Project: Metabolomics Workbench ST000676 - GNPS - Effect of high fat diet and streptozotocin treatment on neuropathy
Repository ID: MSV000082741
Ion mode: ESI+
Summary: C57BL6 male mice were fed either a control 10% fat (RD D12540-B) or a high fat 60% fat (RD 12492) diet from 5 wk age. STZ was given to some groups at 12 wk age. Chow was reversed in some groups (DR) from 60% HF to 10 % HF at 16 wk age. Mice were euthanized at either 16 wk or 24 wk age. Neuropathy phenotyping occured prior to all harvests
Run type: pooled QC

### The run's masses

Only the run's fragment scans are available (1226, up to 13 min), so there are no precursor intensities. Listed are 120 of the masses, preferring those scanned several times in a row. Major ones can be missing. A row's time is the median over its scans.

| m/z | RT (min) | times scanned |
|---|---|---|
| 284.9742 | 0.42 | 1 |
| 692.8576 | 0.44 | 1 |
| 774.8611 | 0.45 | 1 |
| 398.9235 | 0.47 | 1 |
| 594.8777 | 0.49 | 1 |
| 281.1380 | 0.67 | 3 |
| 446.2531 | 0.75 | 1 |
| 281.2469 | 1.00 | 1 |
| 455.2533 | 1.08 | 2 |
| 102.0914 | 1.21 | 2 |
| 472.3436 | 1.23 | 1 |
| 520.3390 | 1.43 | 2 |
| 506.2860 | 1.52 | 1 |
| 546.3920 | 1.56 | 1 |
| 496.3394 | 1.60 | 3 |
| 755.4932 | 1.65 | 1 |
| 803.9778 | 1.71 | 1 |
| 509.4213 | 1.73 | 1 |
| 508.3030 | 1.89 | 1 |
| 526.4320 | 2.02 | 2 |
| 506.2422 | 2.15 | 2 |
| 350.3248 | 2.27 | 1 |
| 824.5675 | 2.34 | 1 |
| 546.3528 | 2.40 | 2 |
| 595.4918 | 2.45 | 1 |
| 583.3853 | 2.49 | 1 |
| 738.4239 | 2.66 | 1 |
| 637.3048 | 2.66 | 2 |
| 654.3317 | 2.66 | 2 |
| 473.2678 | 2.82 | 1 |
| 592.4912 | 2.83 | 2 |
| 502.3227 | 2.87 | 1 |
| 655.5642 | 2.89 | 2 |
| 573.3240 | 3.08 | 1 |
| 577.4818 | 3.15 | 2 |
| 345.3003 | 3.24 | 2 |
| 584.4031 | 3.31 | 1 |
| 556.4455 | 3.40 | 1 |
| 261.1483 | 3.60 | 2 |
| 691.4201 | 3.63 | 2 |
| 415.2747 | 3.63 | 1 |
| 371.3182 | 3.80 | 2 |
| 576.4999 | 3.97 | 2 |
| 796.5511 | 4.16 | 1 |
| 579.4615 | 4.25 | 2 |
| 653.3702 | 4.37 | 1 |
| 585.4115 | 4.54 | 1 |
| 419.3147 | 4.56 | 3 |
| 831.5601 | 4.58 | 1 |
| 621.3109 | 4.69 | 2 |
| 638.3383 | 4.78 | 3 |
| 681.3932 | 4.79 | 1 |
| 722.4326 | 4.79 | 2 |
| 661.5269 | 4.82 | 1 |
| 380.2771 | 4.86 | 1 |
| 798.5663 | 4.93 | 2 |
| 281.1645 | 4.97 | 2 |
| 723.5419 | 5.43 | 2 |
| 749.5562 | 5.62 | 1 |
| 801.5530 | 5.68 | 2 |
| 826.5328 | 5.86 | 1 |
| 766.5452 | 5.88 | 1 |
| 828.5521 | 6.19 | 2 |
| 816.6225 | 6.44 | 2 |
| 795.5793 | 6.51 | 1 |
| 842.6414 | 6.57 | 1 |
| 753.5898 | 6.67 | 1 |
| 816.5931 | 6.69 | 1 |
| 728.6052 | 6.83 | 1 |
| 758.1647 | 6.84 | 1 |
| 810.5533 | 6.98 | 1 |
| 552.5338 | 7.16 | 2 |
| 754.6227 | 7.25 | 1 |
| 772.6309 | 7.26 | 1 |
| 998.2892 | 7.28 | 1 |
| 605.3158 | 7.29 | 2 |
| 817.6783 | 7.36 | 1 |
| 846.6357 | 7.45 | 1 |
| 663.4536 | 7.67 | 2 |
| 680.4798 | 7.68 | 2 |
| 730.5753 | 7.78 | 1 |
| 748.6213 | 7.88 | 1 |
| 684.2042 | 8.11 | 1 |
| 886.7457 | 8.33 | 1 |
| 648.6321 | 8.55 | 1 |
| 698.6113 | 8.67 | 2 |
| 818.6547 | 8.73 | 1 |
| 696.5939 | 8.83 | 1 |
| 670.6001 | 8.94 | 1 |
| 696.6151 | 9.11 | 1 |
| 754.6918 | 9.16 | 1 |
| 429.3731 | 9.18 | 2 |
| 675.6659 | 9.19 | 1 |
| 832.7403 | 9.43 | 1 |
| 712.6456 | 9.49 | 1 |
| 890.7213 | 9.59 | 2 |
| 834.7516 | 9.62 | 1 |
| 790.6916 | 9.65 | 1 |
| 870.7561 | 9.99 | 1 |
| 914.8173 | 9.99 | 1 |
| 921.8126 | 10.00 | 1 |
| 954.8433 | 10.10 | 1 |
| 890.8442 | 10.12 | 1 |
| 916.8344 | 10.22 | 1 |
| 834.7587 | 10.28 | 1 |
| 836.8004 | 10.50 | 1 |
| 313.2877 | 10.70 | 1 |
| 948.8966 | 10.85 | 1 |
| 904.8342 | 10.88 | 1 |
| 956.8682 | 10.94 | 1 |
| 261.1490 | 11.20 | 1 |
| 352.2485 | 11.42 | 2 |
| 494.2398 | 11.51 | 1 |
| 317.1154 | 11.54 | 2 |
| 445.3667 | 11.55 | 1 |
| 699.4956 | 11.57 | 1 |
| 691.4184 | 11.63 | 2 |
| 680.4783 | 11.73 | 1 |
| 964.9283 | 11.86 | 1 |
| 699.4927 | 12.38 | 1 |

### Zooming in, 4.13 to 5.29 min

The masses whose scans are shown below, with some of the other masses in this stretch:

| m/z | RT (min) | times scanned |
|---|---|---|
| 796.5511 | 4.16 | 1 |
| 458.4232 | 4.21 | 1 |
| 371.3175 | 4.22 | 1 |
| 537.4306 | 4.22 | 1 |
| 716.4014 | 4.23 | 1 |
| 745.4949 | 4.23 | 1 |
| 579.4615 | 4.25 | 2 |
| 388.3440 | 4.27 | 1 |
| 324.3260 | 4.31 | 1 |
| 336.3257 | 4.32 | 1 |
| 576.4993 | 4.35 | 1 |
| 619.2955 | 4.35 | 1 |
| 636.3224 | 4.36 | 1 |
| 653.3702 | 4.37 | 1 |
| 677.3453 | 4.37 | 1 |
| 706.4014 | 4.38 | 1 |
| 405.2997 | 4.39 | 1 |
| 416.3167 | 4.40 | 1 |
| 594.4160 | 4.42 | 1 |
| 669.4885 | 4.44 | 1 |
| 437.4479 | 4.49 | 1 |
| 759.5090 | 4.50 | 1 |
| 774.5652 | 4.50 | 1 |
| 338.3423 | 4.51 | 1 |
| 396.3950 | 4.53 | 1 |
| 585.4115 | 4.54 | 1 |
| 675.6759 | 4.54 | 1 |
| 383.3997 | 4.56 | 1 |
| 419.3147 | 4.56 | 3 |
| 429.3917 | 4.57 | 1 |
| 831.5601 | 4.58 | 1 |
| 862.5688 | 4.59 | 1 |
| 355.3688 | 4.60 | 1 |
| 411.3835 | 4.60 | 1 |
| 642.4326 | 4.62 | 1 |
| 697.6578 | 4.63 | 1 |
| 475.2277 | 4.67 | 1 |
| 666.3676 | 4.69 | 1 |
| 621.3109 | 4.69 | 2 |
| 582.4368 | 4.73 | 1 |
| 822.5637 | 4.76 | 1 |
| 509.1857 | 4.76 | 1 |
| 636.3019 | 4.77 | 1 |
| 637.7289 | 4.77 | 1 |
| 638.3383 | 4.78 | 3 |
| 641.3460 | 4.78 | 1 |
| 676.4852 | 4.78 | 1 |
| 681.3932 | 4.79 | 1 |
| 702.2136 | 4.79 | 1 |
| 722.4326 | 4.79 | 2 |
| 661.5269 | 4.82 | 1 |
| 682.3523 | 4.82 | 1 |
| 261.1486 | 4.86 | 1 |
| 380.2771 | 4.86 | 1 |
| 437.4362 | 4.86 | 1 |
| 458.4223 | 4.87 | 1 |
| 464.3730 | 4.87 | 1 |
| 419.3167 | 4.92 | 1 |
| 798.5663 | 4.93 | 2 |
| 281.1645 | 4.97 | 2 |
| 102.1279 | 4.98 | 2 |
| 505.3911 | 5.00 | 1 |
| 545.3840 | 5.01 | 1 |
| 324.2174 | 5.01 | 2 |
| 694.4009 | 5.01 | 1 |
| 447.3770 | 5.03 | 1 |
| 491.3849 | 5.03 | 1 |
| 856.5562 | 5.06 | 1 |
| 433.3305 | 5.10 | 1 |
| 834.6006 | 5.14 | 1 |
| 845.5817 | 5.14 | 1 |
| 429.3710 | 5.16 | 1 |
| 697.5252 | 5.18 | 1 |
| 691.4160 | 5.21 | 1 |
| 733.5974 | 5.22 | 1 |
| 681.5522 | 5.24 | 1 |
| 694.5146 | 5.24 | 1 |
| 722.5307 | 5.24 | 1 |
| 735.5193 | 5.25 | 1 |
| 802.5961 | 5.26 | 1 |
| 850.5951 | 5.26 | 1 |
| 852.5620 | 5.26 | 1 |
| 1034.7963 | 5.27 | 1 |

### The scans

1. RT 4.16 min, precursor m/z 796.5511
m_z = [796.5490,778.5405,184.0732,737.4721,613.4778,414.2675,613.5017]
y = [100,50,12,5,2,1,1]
Ion C44H79NO9P+, likely [M+H]+ of C44H78NO9P; structure open.
Annotated peaks: m/z 184.0732 C5H15NO4P+; m/z 737.4721 C41H70O9P+; m/z 778.5405 C44H77NO8P+; m/z 796.5490 C44H79NO9P+ (precursor)

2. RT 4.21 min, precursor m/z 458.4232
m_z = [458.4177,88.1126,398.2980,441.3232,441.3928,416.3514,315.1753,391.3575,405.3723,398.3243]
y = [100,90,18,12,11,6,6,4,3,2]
Ranked ion formulas (unconfirmed): C27H56NO4+, score 0.66. If C27H56NO4+: assigned ions: 441.3928 C27H53O4+, 391.3575 C26H47O2+.

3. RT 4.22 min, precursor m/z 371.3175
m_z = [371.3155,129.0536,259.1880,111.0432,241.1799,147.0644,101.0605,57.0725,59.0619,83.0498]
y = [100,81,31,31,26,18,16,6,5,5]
Level 2: Di(2-ethylhexyl) adipate | C22H42O4 | [M+H]+ | CCCCC(CC)COC(=O)CCCCC(=O)OCC(CC)CCCC. (Fatty Acyls).
Annotated peaks: m/z 83.0498 C5H7O+; m/z 101.0605 C5H9O2+; m/z 111.0432 C6H7O2+; m/z 129.0536 C6H9O3+; m/z 147.0644 C6H11O4+; m/z 241.1799 C14H25O3+ (*C(=O)CCCCC(=O)OCC(CC)CCCC); m/z 371.3155 C22H43O4+ (precursor)

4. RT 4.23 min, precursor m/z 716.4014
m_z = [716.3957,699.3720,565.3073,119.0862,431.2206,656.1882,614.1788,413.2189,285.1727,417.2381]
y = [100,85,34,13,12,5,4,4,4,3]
Neutral losses: NH3 to 699.3720. By mass alone: 119.0862 C9H11+.

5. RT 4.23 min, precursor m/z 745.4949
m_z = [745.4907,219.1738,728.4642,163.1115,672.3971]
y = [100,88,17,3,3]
[M+NH4]+ of C44H61N3O6; best candidate, uncertain: CC(C)(C)c1cc(Cn2c(=O)n(Cc3cc(C(C)(C)C)c(O)c(C(C)(C)C)c3)c(=O)n(Cc3cc(C(C)(C)C)c(O)c(C(C)(C)C)c3)c2=O)ccc1O. Likely class: Benzene and substituted derivatives.
Ranked candidates for C44H61N3O6 [M+NH4]+: CC(C)(C)c1cc(Cn2c(=O)n(Cc3cc(C(C)(C)C)c(O)c(C(C)(C)C)c3)c(=O)n(Cc3cc(C(C)(C)C)c(O)c(C(C)(C)C)c3)c2=O)ccc1O: 0.67; none of these: 0.33
Annotated peaks: m/z 219.1738 C15H23O+; m/z 728.4642 C44H62N3O6+; m/z 745.4907 C44H65N4O6+ (precursor)

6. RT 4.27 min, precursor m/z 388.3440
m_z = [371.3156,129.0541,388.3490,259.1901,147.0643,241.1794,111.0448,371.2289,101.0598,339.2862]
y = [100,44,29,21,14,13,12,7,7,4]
Elutes with scan 3, and the two masses fit one molecule, C22H42O4, as [M+H]+ there and [M+NH4]+ here. The ion is then C22H46NO4+.
Annotated peaks: m/z 101.0598 C5H9O2+; m/z 111.0448 C6H7O2+; m/z 129.0541 C6H9O3+; m/z 147.0643 C6H11O4+; m/z 259.1901 C14H27O4+; m/z 371.3156 C22H43O4+

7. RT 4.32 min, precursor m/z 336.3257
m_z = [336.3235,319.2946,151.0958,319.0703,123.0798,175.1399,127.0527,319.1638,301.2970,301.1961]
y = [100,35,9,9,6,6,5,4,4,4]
Best ion formula, uncertain: C22H42NO+. This scan alone may not settle the call.

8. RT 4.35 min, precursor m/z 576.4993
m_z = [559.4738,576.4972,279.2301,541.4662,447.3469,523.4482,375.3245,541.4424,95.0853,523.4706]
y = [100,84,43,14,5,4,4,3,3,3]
Ion C36H66NO4+, likely [M+NH4]+ of C36H62O4; structure open. Likely class: Fatty Acyls.
Annotated peaks: m/z 279.2301 C18H31O2+; m/z 447.3469 C28H47O4+; m/z 523.4482 C36H59O2+; m/z 559.4738 C36H63O4+; m/z 576.4972 C36H66NO4+ (precursor)

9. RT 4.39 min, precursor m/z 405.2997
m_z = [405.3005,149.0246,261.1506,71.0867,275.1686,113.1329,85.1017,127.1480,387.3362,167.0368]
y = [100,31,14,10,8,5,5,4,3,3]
Ion formula C25H41O4+; adduct and structure open. This scan alone may not settle the call.

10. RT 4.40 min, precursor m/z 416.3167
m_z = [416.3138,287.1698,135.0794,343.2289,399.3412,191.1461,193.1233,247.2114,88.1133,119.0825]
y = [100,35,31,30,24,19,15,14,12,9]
Not annotated.

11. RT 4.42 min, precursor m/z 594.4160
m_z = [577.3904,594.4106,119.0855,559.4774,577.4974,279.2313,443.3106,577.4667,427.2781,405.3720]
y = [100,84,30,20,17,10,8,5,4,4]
Neutral losses: NH3 to 577.3904. By mass alone: 119.0855 C9H11+.

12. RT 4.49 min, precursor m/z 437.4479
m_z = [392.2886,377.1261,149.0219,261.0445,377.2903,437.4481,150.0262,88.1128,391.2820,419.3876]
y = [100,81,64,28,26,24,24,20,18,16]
By mass alone: 88.1128 C5H14N+.

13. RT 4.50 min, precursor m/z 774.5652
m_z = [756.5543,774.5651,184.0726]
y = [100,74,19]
Likely the lipid PC 34:2;O (C42H80NO9P, [M+H]+).
Annotated peaks: m/z 184.0726 C5H15NO4P+; m/z 756.5543 C42H79NO8P+; m/z 774.5651 C42H81NO9P+ (precursor)

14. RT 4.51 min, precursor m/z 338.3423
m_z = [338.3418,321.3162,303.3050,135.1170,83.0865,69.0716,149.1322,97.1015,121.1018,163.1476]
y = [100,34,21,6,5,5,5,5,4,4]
[M+H]+ of FA 22:1 amide, C22H43NO; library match, given at the level the spectrum supports. Class: fatty acid amide.
Annotated peaks: m/z 83.0865 C6H11+; m/z 97.1015 C7H13+; m/z 121.1018 C9H13+; m/z 135.1170 C10H15+; m/z 149.1322 C11H17+; m/z 163.1476 C12H19+; m/z 303.3050 C22H39+; m/z 321.3162 C22H41O+; m/z 338.3418 C22H44NO+ (precursor)

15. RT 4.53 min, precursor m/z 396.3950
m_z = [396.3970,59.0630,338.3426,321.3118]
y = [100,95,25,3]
Best ion formula, uncertain: C24H50N3O+. Another ion of the same compound would help confirm this.

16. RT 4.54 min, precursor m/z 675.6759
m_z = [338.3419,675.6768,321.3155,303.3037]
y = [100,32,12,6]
Comes out with scan 14, and together they fit one molecule, C22H43NO, as [M+H]+ there and [2M+H]+ here. That would make the ion C44H87N2O2+.
Annotated peaks: m/z 303.3037 C22H39+; m/z 321.3155 C22H41O+; m/z 338.3419 C22H44NO+; m/z 675.6768 C44H87N2O2+ (precursor)

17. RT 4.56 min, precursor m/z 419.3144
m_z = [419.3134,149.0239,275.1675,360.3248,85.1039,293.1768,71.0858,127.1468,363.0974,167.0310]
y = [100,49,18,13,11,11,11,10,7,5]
Ion C26H43O4+, likely [M+H]+ of C26H42O4; structure open. This scan alone may not settle the call.
Ranked candidates for C26H42O4 [M+H]+: bis(4,5-dimethylheptyl) benzene-1,2-dicarboxylate, CCC(C)C(C)CCCOC(=O)c1ccccc1C(=O)OCCCC(C)C(C)CC: 0.04; bis(3,4,4-trimethylhexyl) benzene-1,2-dicarboxylate, CCC(C)(C)C(C)CCOC(=O)c1ccccc1C(=O)OCCC(C)C(C)(C)CC: 0.04; Bis(3,5,5-trimethylhexyl) phthalate, CC(CCOC(=O)c1ccccc1C(=O)OCCC(C)CC(C)(C)C)CC(C)(C)C: 0.03; none of these: 0.89
Annotated peaks: m/z 71.0858 C5H11+; m/z 149.0239 C8H5O3+; m/z 293.1768 C17H25O4+; m/z 419.3134 C26H43O4+ (precursor)

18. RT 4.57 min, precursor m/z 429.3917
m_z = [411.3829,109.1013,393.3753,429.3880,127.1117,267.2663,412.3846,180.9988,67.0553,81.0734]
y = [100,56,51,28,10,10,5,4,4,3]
Ion C26H53O4+, likely [M+H]+ of C26H52O4; structure open. Likely class: Fatty Acyls.
Annotated peaks: m/z 109.1013 C8H13+; m/z 127.1117 C8H15O+; m/z 267.2663 C18H35O+; m/z 393.3753 C26H49O2+; m/z 411.3829 C26H51O3+

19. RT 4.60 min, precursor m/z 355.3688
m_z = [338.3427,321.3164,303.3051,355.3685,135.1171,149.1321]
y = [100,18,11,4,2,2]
Ion formula C22H47N2O+; adduct and structure open.
Annotated peaks: m/z 338.3427 C22H44NO+; m/z 355.3685 C22H47N2O+ (precursor)

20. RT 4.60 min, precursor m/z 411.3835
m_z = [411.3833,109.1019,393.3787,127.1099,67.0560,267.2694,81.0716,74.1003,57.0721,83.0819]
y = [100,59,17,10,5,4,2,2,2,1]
Appears at about the same time as scan 18, and the two masses fit one molecule, C26H52O4, as [M+H]+ there and [M+H-H2O]+ here. That would make the ion C26H51O3+.
Annotated peaks: m/z 109.1019 C8H13+; m/z 267.2694 C18H35O+; m/z 411.3833 C26H51O3+ (precursor)

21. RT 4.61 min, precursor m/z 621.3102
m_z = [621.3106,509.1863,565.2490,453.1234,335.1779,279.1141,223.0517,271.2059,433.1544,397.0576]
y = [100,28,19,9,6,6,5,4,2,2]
Ion C33H51O7P2+, likely [M+H]+ of C33H50O7P2; structure open.
Annotated peaks: m/z 223.0517 C11H12O3P+; m/z 271.2059 C19H27O+; m/z 397.0576 C17H19O7P2+; m/z 433.1544 C19H31O7P2+; m/z 453.1234 C21H27O7P2+; m/z 509.1863 C25H35O7P2+; m/z 565.2490 C29H43O7P2+; m/z 621.3106 C33H51O7P2+ (precursor)

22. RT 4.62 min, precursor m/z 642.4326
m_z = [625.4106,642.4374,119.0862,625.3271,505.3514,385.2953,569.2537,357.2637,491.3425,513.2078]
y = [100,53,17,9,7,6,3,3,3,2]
Formula C37H54F3N5O ([M+H]+), rings plus double bonds: 12. No structure assigned.
Annotated peaks: m/z 385.2953 C23H37N4O+; m/z 505.3514 C29H44F3N4+; m/z 625.4106 C37H52F3N4O+; m/z 642.4374 C37H55F3N5O+ (precursor)

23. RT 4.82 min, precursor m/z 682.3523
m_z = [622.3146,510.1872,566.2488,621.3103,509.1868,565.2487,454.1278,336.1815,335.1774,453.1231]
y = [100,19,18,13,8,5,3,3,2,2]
Level 4: C38H44FN7O4 | [M+H]+.
Annotated peaks: m/z 509.1868 C31H26FN2O4+; m/z 510.1872 C27H24N7O4+

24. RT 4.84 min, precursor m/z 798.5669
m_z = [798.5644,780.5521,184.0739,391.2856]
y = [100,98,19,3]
Ion C44H81NO9P+, likely [M+H]+ of C44H80NO9P; structure open. Likely class: Glycerophospholipids.
Annotated peaks: m/z 184.0739 C5H15NO4P+; m/z 780.5521 C44H79NO8P+; m/z 798.5644 C44H81NO9P+ (precursor)

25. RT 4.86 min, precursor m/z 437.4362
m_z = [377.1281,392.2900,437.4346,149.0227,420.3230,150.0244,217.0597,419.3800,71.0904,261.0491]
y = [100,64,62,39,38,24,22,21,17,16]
Best ion formula, uncertain: C29H57O2+. Another ion of the same compound would help confirm this.

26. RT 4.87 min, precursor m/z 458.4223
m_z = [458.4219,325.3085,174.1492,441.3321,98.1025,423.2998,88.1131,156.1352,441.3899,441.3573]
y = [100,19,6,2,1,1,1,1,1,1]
Best ion formula, uncertain: C27H56NO4+. This scan alone may not settle the call.
Annotated peaks: m/z 88.1131 C5H14N+; m/z 174.1492 C9H20NO2+; m/z 325.3085 C21H41O2+; m/z 458.4219 C27H56NO4+ (precursor)

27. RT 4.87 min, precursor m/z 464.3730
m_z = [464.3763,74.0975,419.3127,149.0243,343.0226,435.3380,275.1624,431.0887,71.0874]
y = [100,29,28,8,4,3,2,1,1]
Best ion formula, uncertain: C28H50NO4+.
Annotated peaks: m/z 74.0975 C4H12N+; m/z 149.0243 C8H5O3+; m/z 419.3127 C26H43O4+; m/z 464.3763 C28H50NO4+ (precursor)

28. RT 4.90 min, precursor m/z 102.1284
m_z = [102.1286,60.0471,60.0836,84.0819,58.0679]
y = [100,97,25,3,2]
Best ion formula, uncertain: C6H16N+.

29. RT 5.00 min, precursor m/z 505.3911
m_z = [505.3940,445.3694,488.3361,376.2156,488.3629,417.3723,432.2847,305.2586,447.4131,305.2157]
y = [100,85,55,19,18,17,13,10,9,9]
Neutral losses: NH3 to 488.3629, C2H4O2 to 445.3694.

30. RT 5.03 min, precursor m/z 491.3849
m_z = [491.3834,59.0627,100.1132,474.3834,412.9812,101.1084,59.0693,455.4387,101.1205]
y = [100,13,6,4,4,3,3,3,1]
By mass alone: 101.1084 C5H13N2+, 100.1132 C6H14N+.

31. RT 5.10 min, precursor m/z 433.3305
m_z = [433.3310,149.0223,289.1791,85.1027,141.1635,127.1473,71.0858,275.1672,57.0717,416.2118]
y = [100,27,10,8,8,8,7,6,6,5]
Ion C27H45O4+, likely [M+H]+ of C27H44O4; structure open. Likely class: Benzene and substituted derivatives.
Annotated peaks: m/z 71.0858 C5H11+; m/z 127.1473 C9H19+; m/z 141.1635 C10H21+; m/z 149.0223 C8H5O3+; m/z 289.1791 C18H25O3+; m/z 433.3310 C27H45O4+ (precursor)

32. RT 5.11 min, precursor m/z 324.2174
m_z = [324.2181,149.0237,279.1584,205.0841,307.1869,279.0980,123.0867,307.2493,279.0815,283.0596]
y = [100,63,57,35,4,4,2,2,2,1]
Ion formula C18H30NO4+; adduct and structure open. This scan alone may not settle the call.
Annotated peaks: m/z 149.0237 C8H5O3+; m/z 279.1584 C16H23O4+; m/z 324.2181 C18H30NO4+ (precursor)

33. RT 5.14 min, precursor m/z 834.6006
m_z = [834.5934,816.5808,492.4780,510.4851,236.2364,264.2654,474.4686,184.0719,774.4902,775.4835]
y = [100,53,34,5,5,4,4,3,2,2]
Tentatively the lipid Hex2Cer 32:1;O2 (C44H83NO13, [M+H]+).
Annotated peaks: m/z 236.2364 C16H30N+; m/z 474.4686 C32H60NO+; m/z 492.4780 C32H62NO2+; m/z 510.4851 C32H64NO3+; m/z 816.5808 C44H82NO12+; m/z 834.5934 C44H84NO13+ (precursor)

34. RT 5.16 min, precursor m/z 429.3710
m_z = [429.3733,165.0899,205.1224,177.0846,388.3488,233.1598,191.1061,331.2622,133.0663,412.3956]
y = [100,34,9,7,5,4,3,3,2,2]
Best ion formula, uncertain: C29H49O2+.
Ranked candidates for C29H48O2 [M+H]+: Cc1c(C)c2c(c(C)c1O)CCC(C)(C=CCC(C)CCCC(C)CCCC(C)C)O2: 0.26; C=C(C)C(CCC(C)CCCC(C)C)CCC1(C)CCc2c(C)c(O)c(C)c(C)c2O1: 0.03; Cc1c(C)c2c(c(C)c1O)CCC(C)(CCCC(C)CCCC(C)CCC1CC1C)O2: 0.03; none of these: 0.68
Annotated peaks: m/z 165.0899 C10H13O2+; m/z 191.1061 C12H15O2+; m/z 205.1224 C13H17O2+; m/z 331.2622 C22H35O2+; m/z 429.3733 C29H49O2+ (precursor)

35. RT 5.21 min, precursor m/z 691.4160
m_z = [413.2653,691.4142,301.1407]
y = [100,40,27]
Best ion formula, uncertain: C40H60NaO8+. This scan alone may not settle the call.
Annotated peaks: m/z 301.1407 C16H22NaO4+; m/z 413.2653 C24H38NaO4+; m/z 691.4142 C40H60NaO8+ (precursor)

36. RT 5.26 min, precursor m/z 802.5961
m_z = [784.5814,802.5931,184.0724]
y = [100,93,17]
Tentatively the lipid PC 36:2;O (C44H84NO9P, [M+H]+). This scan alone may not settle the call.
Annotated peaks: m/z 184.0724 C5H15NO4P+; m/z 784.5814 C44H83NO8P+; m/z 802.5931 C44H85NO9P+ (precursor)

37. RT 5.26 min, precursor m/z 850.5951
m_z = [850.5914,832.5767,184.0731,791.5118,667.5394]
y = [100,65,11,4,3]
Best ion formula, uncertain: C48H85NO9P+. This scan alone may not settle the call.

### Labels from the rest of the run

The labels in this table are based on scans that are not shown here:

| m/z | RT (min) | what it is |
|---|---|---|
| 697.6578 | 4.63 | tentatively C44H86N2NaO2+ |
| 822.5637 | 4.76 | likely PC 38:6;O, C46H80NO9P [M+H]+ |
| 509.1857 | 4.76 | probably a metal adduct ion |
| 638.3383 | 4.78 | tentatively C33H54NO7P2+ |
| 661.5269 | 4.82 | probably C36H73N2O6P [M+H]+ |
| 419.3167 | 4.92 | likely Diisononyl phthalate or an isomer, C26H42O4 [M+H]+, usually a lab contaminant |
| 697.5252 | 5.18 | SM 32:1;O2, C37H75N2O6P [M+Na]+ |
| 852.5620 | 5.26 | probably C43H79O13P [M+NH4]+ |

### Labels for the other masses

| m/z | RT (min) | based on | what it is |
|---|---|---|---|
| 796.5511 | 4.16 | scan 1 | probably C44H78NO9P [M+H]+ |
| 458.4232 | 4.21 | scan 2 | no label |
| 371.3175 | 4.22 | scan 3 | putatively Di(2-ethylhexyl) adipate, C22H42O4 [M+H]+, usually a lab contaminant |
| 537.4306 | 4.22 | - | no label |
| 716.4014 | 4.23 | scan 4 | no label |
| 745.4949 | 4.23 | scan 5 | tentatively CC(C)(C)c1cc(Cn2c(=O)n(Cc3cc(C(C)(C)C)c(O)c(C(C)(C)C)c3)c(=O)n(Cc3cc(C(C)(C)C)c(O)c(C(C)(C)C)c3)c2=O)ccc1O, C44H61N3O6 [M+NH4]+, usually a lab contaminant |
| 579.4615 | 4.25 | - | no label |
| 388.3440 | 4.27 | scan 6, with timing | probably [M+NH4]+ of the molecule that gives 371.3175 (putatively Di(2-ethylhexyl) adipate), usually a lab contaminant |
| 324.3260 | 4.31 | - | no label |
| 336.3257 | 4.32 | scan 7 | tentatively C22H42NO+ |
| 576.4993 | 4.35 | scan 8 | probably C36H62O4 [M+NH4]+ |
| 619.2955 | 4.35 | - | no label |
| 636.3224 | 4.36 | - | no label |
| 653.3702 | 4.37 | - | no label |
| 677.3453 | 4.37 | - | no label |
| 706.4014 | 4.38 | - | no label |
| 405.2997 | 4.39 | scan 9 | probably C25H41O4+ |
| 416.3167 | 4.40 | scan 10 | no label |
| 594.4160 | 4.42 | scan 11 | no label |
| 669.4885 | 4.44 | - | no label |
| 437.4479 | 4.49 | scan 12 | no label |
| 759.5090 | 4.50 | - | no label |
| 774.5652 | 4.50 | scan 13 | likely PC 34:2;O, C42H80NO9P [M+H]+ |
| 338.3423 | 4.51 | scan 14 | putatively FA 22:1 amide, C22H43NO [M+H]+, usually a lab contaminant |
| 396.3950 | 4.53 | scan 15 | tentatively C24H50N3O+ |
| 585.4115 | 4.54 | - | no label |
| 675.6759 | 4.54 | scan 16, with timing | probably [2M+H]+ of the molecule that gives 338.3423 (putatively FA 22:1 amide), usually a lab contaminant |
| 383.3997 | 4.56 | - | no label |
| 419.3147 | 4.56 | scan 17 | probably C26H42O4 [M+H]+ |
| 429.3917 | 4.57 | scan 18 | probably C26H52O4 [M+H]+ |
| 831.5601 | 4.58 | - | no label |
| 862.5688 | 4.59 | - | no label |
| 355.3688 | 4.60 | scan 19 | C22H47N2O+ |
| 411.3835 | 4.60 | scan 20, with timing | probably [M+H-H2O]+ of the molecule that gives 429.3917 (C26H52O4) |
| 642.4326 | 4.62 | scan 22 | probably C37H54F3N5O [M+H]+ |
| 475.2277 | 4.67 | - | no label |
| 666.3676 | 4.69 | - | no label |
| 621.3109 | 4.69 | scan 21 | probably C33H50O7P2 [M+H]+ |
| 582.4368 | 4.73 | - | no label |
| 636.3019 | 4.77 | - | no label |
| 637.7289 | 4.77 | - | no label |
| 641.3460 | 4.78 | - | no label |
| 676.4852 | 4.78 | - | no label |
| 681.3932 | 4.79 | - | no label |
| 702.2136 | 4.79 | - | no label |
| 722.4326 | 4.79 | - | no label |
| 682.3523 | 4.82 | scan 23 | probably C38H44FN7O4 [M+H]+ |
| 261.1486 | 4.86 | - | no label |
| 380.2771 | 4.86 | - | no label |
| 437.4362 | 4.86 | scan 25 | tentatively C29H57O2+ |
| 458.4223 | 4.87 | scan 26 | tentatively C27H56NO4+ |
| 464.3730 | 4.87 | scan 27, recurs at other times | tentatively C28H50NO4+ (perhaps background, or a peak's tail) |
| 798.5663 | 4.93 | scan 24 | probably C44H80NO9P [M+H]+ |
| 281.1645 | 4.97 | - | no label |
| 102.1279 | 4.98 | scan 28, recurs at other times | tentatively C6H16N+ (perhaps background, or a peak's tail) |
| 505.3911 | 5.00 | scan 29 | no label |
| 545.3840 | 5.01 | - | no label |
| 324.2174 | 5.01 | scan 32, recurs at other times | probably C18H30NO4+ (perhaps background, or a peak's tail) |
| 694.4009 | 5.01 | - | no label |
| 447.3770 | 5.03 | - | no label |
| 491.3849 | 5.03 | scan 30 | no label |
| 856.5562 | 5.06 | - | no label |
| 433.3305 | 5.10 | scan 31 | probably C27H44O4 [M+H]+ |
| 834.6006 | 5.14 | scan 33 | tentatively Hex2Cer 32:1;O2, C44H83NO13 [M+H]+ |
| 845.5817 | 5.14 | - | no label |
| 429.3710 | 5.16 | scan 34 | tentatively C29H49O2+ |
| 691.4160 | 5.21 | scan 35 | tentatively C40H60NaO8+ |
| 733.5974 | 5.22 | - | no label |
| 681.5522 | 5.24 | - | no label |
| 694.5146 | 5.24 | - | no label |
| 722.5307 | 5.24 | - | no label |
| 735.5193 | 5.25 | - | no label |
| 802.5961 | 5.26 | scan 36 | tentatively PC 36:2;O, C44H84NO9P [M+H]+ |
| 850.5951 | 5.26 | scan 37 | tentatively C48H85NO9P+ |
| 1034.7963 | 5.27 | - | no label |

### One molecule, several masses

- At 4.22 min, 2 masses probably come from one molecule, putatively Di(2-ethylhexyl) adipate (C22H42O4), usually a lab contaminant: 371.3175 [M+H]+ and 388.3440 [M+NH4]+.
- At 4.51 min, 2 masses probably come from one molecule, putatively FA 22:1 amide (C22H43NO), usually a lab contaminant: 338.3423 [M+H]+ and 675.6759 [2M+H]+.
- At 4.57 min, 2 masses probably come from one molecule, C26H52O4: 429.3917 [M+H]+ and 411.3835 [M+H-H2O]+.